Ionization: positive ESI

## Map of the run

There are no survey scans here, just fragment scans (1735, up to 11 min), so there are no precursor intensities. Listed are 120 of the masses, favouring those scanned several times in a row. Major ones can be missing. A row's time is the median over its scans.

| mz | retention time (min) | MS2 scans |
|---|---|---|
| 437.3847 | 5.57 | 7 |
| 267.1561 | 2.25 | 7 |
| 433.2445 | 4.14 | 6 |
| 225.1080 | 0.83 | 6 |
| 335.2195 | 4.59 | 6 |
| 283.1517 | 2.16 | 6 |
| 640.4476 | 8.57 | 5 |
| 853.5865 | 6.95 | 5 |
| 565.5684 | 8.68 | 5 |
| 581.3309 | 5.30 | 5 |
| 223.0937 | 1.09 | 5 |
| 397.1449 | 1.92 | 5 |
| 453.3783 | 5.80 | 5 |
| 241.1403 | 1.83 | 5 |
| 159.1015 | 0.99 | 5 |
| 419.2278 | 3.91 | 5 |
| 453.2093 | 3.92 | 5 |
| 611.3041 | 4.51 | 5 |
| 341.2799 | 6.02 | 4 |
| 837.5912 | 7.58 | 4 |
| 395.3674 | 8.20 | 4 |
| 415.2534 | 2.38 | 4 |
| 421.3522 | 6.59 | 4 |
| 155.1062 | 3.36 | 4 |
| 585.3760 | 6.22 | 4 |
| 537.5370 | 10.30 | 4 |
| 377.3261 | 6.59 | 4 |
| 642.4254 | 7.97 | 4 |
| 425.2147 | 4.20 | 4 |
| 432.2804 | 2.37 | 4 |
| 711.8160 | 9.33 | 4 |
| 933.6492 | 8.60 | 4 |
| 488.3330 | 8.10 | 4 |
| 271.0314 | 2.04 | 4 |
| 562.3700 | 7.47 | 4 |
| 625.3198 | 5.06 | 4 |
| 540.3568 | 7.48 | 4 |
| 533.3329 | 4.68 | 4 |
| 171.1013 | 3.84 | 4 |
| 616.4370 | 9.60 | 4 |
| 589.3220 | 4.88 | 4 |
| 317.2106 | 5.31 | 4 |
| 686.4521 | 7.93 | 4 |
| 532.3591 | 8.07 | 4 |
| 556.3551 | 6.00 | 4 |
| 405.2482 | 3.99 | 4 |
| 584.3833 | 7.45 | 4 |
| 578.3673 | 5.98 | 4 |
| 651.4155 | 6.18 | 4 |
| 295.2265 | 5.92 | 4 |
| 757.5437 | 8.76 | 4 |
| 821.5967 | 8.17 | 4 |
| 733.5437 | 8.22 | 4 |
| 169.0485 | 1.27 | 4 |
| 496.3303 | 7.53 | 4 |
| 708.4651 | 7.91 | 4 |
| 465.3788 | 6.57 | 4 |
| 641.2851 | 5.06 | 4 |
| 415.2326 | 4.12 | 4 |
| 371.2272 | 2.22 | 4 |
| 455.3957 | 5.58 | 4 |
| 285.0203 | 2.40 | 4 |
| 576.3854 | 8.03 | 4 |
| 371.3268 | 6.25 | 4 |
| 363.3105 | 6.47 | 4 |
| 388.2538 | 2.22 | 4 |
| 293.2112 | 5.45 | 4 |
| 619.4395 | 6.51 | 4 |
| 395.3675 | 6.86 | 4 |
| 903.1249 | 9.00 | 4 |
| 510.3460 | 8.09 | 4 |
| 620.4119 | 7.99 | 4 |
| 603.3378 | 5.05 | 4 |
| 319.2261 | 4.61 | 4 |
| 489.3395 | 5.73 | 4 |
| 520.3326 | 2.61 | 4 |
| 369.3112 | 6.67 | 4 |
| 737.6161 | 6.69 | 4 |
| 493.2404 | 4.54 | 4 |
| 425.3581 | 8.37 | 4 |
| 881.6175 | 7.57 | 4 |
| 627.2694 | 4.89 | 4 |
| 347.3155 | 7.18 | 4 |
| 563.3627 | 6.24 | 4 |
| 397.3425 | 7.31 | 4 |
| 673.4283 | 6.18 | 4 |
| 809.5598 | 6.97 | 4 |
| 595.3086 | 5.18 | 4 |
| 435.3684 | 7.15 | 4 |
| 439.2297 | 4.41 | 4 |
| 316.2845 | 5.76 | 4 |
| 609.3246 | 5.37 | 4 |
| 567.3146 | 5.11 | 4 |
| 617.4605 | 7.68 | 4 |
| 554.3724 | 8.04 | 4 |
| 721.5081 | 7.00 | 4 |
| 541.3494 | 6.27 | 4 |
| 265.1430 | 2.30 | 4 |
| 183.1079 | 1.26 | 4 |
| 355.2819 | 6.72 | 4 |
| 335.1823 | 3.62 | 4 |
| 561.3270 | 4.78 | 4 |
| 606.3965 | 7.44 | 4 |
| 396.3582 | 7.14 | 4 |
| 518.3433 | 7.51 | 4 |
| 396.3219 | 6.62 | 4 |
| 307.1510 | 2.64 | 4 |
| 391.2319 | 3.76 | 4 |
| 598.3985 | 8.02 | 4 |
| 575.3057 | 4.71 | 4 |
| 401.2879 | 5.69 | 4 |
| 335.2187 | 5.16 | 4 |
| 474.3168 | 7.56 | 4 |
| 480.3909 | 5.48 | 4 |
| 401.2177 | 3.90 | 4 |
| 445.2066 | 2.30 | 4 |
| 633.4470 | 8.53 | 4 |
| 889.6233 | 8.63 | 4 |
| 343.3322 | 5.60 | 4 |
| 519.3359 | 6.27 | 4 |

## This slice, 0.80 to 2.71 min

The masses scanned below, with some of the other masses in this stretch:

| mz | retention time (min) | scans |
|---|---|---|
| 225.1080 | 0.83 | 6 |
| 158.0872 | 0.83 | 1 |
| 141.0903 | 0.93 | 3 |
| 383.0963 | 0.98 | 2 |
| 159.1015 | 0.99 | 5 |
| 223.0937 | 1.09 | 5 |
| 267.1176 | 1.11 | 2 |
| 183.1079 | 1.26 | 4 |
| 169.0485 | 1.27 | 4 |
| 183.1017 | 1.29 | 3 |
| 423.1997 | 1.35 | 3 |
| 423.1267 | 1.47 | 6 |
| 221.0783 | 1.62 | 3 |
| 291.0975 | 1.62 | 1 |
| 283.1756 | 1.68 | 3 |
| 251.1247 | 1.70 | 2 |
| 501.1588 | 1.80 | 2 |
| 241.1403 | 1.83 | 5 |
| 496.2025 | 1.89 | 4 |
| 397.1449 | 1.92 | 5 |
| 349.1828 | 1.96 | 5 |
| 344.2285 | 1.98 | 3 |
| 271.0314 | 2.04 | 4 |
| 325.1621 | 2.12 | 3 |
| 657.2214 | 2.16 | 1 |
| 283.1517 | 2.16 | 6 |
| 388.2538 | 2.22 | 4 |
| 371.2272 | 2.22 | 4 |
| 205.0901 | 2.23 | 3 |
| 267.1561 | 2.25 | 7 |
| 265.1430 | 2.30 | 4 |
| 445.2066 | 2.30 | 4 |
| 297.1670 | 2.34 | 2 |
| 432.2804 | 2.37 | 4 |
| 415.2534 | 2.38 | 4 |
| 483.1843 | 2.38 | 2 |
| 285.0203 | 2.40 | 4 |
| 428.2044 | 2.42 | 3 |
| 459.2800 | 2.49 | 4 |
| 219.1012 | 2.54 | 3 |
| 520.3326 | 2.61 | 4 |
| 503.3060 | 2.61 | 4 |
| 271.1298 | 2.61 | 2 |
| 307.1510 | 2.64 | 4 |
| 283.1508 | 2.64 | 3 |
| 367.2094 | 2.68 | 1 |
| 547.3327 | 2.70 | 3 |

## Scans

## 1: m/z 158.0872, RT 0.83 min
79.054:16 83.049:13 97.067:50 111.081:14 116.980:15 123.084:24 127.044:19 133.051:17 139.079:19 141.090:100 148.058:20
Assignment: Neutral losses: CH5N to 127.044. No confident formula. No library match.

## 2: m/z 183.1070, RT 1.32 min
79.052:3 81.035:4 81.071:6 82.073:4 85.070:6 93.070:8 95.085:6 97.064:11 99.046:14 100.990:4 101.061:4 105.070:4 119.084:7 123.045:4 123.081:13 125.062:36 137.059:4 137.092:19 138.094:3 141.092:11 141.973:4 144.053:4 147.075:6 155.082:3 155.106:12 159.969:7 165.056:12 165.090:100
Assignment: No confident formula. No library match.

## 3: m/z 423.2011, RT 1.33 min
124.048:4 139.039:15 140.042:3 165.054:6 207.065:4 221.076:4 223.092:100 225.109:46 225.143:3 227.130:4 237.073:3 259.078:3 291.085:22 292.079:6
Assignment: Best ion formula, uncertain: C20H32NaO8+. A better scan would help confirm this.

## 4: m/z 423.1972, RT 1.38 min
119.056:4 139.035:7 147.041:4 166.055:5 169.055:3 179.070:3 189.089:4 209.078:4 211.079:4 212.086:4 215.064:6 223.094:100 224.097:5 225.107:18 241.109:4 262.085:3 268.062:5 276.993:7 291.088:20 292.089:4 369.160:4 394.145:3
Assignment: Best ion formula, uncertain: C20H32NaO8+. A better scan would help confirm this. Confidence 0.64.
Annotated peaks: m/z 223.094 C10H16NaO4+

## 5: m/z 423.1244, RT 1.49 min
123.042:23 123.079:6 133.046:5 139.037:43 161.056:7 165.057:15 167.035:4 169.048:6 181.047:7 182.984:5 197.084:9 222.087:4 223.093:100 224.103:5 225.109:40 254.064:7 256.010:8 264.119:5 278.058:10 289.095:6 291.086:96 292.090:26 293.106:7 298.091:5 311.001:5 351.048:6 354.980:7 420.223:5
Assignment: Best ion formula, uncertain: C18H24NaO10+. A better scan would help confirm this. Confidence 0.69.
Annotated peaks: m/z 311.001 C10H8NaO10+ loss of C8H16 | m/z 291.086 C15H15O6+ | m/z 225.109 C10H18NaO4+ loss of C8H6O6 | m/z 223.093 C10H16NaO4+ | m/z 181.047 C7H10NaO4+ | m/z 169.048 C6H10NaO4+ | m/z 161.056 C8H10NaO2+ | m/z 123.079 C8H11O+ | m/z 123.042 C5H8NaO2+

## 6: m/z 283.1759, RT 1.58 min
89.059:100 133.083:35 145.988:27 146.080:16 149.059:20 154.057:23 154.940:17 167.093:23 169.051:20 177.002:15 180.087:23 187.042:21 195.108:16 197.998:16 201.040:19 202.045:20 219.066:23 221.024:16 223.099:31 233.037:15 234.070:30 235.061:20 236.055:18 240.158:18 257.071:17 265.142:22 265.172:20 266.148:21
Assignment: Ion formula C12H27O7+; adduct and structure open. A better scan would help confirm this.

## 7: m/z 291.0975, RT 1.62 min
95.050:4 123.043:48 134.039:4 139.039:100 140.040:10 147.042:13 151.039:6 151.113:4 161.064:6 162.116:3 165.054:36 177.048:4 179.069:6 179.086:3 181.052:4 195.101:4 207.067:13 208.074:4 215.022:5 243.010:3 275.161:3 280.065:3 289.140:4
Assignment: Tentative formulas, best first: C14H15N2O5+, score 0.85. If right, neutral C14H14N2O5, [M+H]+. Assuming C14H15N2O5+: assigned product ions: 195.101 C11H15O3+, 179.069 C10H11O3+, 165.054 C9H9O3+, 151.039 C8H7O3+, 139.039 C7H7O3+, 123.043 C7H7O2+, 95.050 C6H7O+. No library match.

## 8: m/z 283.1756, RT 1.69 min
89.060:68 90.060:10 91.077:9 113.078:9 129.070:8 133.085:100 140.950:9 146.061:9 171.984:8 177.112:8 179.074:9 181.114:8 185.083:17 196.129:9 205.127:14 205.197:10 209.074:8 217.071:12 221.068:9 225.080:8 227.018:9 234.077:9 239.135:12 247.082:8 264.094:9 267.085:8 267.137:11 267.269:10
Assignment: [M+H]+ of C12H26O7; best candidate, uncertain: Hexaethylene glycol, OCCOCCOCCOCCOCCOCCO. Confidence 0.58.
Structure candidates for C12H26O7 [M+H]+, most likely first: Hexaethylene glycol, OCCOCCOCCOCCOCCOCCO, p=0.58 | something else, p=0.42
Annotated peaks: m/z 177.112 C8H17O4+ loss of C4H10O3 | m/z 133.085 C6H13O3+ loss of C6H14O4 | m/z 129.070 C10H9+ | m/z 89.060 C4H9O2+ loss of C8H18O5

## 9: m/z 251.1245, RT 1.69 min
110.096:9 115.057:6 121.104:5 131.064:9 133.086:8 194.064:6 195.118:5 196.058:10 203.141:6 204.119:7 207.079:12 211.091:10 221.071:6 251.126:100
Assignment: Best ion formula, uncertain: C12H20NaO4+. A better scan would help confirm this.

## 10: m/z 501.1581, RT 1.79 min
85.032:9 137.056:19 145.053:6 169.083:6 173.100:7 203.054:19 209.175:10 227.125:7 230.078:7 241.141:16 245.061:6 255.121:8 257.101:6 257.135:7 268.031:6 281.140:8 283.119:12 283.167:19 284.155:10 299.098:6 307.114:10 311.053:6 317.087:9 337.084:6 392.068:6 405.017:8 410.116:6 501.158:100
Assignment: Best ion formula, uncertain: C20H30NaO13+. A better scan would help confirm this.

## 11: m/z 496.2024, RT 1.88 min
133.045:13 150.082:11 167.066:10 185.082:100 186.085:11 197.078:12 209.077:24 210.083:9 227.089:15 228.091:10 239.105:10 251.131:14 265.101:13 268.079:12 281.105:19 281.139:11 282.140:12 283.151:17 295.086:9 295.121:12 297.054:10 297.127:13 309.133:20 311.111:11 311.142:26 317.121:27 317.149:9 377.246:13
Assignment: Ion formula C20H34NO13+; adduct and structure open.

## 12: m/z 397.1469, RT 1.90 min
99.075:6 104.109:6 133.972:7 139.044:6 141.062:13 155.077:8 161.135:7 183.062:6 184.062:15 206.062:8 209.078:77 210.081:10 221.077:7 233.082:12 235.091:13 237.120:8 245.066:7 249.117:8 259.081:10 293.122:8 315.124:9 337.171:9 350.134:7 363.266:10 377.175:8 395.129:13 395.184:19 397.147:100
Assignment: Best ion formula, uncertain: C17H26NaO9+. A better scan would help confirm this.

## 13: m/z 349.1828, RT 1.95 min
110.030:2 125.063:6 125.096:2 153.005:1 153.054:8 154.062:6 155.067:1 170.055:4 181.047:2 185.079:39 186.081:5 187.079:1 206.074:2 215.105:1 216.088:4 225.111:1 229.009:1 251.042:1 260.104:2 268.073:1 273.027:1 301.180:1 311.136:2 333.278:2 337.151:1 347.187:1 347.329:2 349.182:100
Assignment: Best ion formula, uncertain: C14H30NaO8+. This ion alone may not settle the call.

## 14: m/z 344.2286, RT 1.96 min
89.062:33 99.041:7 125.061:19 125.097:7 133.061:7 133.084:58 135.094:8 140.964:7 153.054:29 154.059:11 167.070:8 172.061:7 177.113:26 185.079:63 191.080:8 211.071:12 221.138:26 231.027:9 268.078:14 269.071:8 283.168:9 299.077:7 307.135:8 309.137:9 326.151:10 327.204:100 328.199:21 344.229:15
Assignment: Best ion formula, uncertain: C14H34NO8+. A better scan would help confirm this.

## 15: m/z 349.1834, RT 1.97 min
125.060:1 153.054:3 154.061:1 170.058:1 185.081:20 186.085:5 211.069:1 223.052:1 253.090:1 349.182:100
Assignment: Likely heptaethylene glycol, OCCOCCOCCOCCOCCOCCOCCO or a close isomer (C14H30O8, [M+Na]+). This ion alone may not settle the call. Confidence 0.76.
Annotated peaks: m/z 349.182 C14H30NaO8+ (precursor) | m/z 185.081 C9H13O4+ | m/z 153.054 C8H9O3+ | m/z 125.060 C7H9O2+

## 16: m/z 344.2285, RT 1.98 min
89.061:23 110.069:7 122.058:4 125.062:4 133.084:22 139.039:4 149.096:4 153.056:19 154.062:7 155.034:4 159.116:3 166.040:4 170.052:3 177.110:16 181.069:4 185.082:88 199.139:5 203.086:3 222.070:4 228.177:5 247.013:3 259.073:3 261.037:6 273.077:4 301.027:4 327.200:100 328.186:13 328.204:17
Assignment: Appears at about the same time as scan 15, and together they fit one molecule, C14H30O8, as [M+Na]+ there and [M+NH4]+ here. That would make the ion C14H34NO8+.

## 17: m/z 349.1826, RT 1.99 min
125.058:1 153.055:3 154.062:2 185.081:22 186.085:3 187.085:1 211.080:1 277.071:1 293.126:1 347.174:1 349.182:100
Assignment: [M+Na]+ of C14H30O8; best candidate, uncertain: heptaethylene glycol, OCCOCCOCCOCCOCCOCCOCCO. This ion alone may not settle the call. Confidence 0.51.
Annotated peaks: m/z 349.182 C14H30NaO8+ (precursor) | m/z 185.081 C9H13O4+ | m/z 153.055 C8H9O3+

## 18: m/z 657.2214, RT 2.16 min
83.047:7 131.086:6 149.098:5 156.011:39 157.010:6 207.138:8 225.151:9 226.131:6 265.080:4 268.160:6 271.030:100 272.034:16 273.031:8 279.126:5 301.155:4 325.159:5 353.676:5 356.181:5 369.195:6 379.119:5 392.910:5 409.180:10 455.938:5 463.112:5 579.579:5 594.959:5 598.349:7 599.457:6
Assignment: Tentative formulas, best first: C31H37N4O10S+, score 0.12. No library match.

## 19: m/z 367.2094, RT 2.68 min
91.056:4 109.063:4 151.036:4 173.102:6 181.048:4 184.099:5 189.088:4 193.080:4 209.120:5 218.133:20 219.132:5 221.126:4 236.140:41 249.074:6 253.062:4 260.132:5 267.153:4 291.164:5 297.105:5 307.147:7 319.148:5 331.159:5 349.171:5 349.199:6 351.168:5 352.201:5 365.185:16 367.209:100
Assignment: Best ion formula, uncertain: C20H31O6+. A better scan would help confirm this.

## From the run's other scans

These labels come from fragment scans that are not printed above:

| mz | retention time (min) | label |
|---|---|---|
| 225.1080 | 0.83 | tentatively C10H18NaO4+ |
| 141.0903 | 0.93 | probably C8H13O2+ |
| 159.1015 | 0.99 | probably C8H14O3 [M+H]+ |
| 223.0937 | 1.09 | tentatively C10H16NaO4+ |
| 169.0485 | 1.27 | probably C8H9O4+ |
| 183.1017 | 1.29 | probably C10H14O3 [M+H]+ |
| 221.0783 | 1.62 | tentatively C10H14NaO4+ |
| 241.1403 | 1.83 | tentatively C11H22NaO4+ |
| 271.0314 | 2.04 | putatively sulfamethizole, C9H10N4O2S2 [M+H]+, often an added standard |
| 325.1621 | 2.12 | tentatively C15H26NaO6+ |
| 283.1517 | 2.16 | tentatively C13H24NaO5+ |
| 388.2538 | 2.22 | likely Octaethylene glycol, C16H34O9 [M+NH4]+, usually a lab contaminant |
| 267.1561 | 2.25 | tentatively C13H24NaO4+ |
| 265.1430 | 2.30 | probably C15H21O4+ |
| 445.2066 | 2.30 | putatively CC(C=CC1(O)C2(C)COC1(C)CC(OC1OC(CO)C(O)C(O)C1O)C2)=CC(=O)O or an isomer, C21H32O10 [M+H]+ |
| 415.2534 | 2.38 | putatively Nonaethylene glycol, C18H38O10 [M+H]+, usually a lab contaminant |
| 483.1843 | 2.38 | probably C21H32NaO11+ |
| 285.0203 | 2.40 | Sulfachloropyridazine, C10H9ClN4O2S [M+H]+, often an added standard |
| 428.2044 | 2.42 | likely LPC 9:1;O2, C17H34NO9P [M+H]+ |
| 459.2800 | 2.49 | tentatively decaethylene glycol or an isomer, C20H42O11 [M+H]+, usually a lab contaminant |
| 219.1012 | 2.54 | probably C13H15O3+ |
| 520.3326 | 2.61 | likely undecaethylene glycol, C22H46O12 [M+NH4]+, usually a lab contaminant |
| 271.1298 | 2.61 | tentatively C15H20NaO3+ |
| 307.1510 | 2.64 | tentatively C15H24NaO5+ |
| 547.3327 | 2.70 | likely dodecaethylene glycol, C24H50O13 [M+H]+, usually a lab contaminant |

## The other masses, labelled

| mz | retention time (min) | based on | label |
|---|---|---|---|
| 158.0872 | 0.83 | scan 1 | unknown |
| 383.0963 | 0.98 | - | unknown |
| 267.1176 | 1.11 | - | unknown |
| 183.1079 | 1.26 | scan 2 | unknown |
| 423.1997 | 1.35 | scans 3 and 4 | tentatively C20H32NaO8+ |
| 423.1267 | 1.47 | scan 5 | tentatively C18H24NaO10+ |
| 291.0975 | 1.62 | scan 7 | unknown |
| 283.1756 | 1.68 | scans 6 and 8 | tentatively Hexaethylene glycol, C12H26O7 [M+H]+, usually a lab contaminant |
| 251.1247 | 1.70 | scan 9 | tentatively C12H20NaO4+ |
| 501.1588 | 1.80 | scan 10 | tentatively C20H30NaO13+ |
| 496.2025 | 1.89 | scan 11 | probably C20H34NO13+ |
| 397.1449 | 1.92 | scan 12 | tentatively C17H26NaO9+ |
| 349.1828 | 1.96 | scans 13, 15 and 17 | likely heptaethylene glycol or an isomer, C14H30O8 [M+Na]+, usually a lab contaminant |
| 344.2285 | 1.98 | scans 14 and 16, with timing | probably [M+NH4]+ of the molecule that gives 349.1828 (likely heptaethylene glycol or an isomer), usually a lab contaminant |
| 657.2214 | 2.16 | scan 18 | unknown |
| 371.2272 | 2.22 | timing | probably [M+H]+ of the molecule that gives 388.2538 (likely Octaethylene glycol), usually a lab contaminant |
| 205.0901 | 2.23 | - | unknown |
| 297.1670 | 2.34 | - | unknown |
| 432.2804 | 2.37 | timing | probably [M+NH4]+ of the molecule that gives 415.2534 (putatively Nonaethylene glycol), usually a lab contaminant |
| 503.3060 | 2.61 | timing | probably [M+H]+ of the molecule that gives 520.3326 (likely undecaethylene glycol), usually a lab contaminant |
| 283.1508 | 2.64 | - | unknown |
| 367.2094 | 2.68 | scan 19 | tentatively C20H31O6+ |

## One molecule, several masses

- At 1.96 min, 2 masses probably come from one molecule, likely heptaethylene glycol or an isomer (C14H30O8), usually a lab contaminant: 349.1828 [M+Na]+ and 344.2285 [M+NH4]+.
- At 2.22 min, 2 masses probably come from one molecule, likely Octaethylene glycol (C16H34O9), usually a lab contaminant: 388.2538 [M+NH4]+ and 371.2272 [M+H]+.
- At 2.38 min, 2 masses probably come from one molecule, putatively Nonaethylene glycol (C18H38O10), usually a lab contaminant: 415.2534 [M+H]+ and 432.2804 [M+NH4]+.
- At 2.61 min, 2 masses probably come from one molecule, likely undecaethylene glycol (C22H46O12), usually a lab contaminant: 520.3326 [M+NH4]+ and 503.3060 [M+H]+.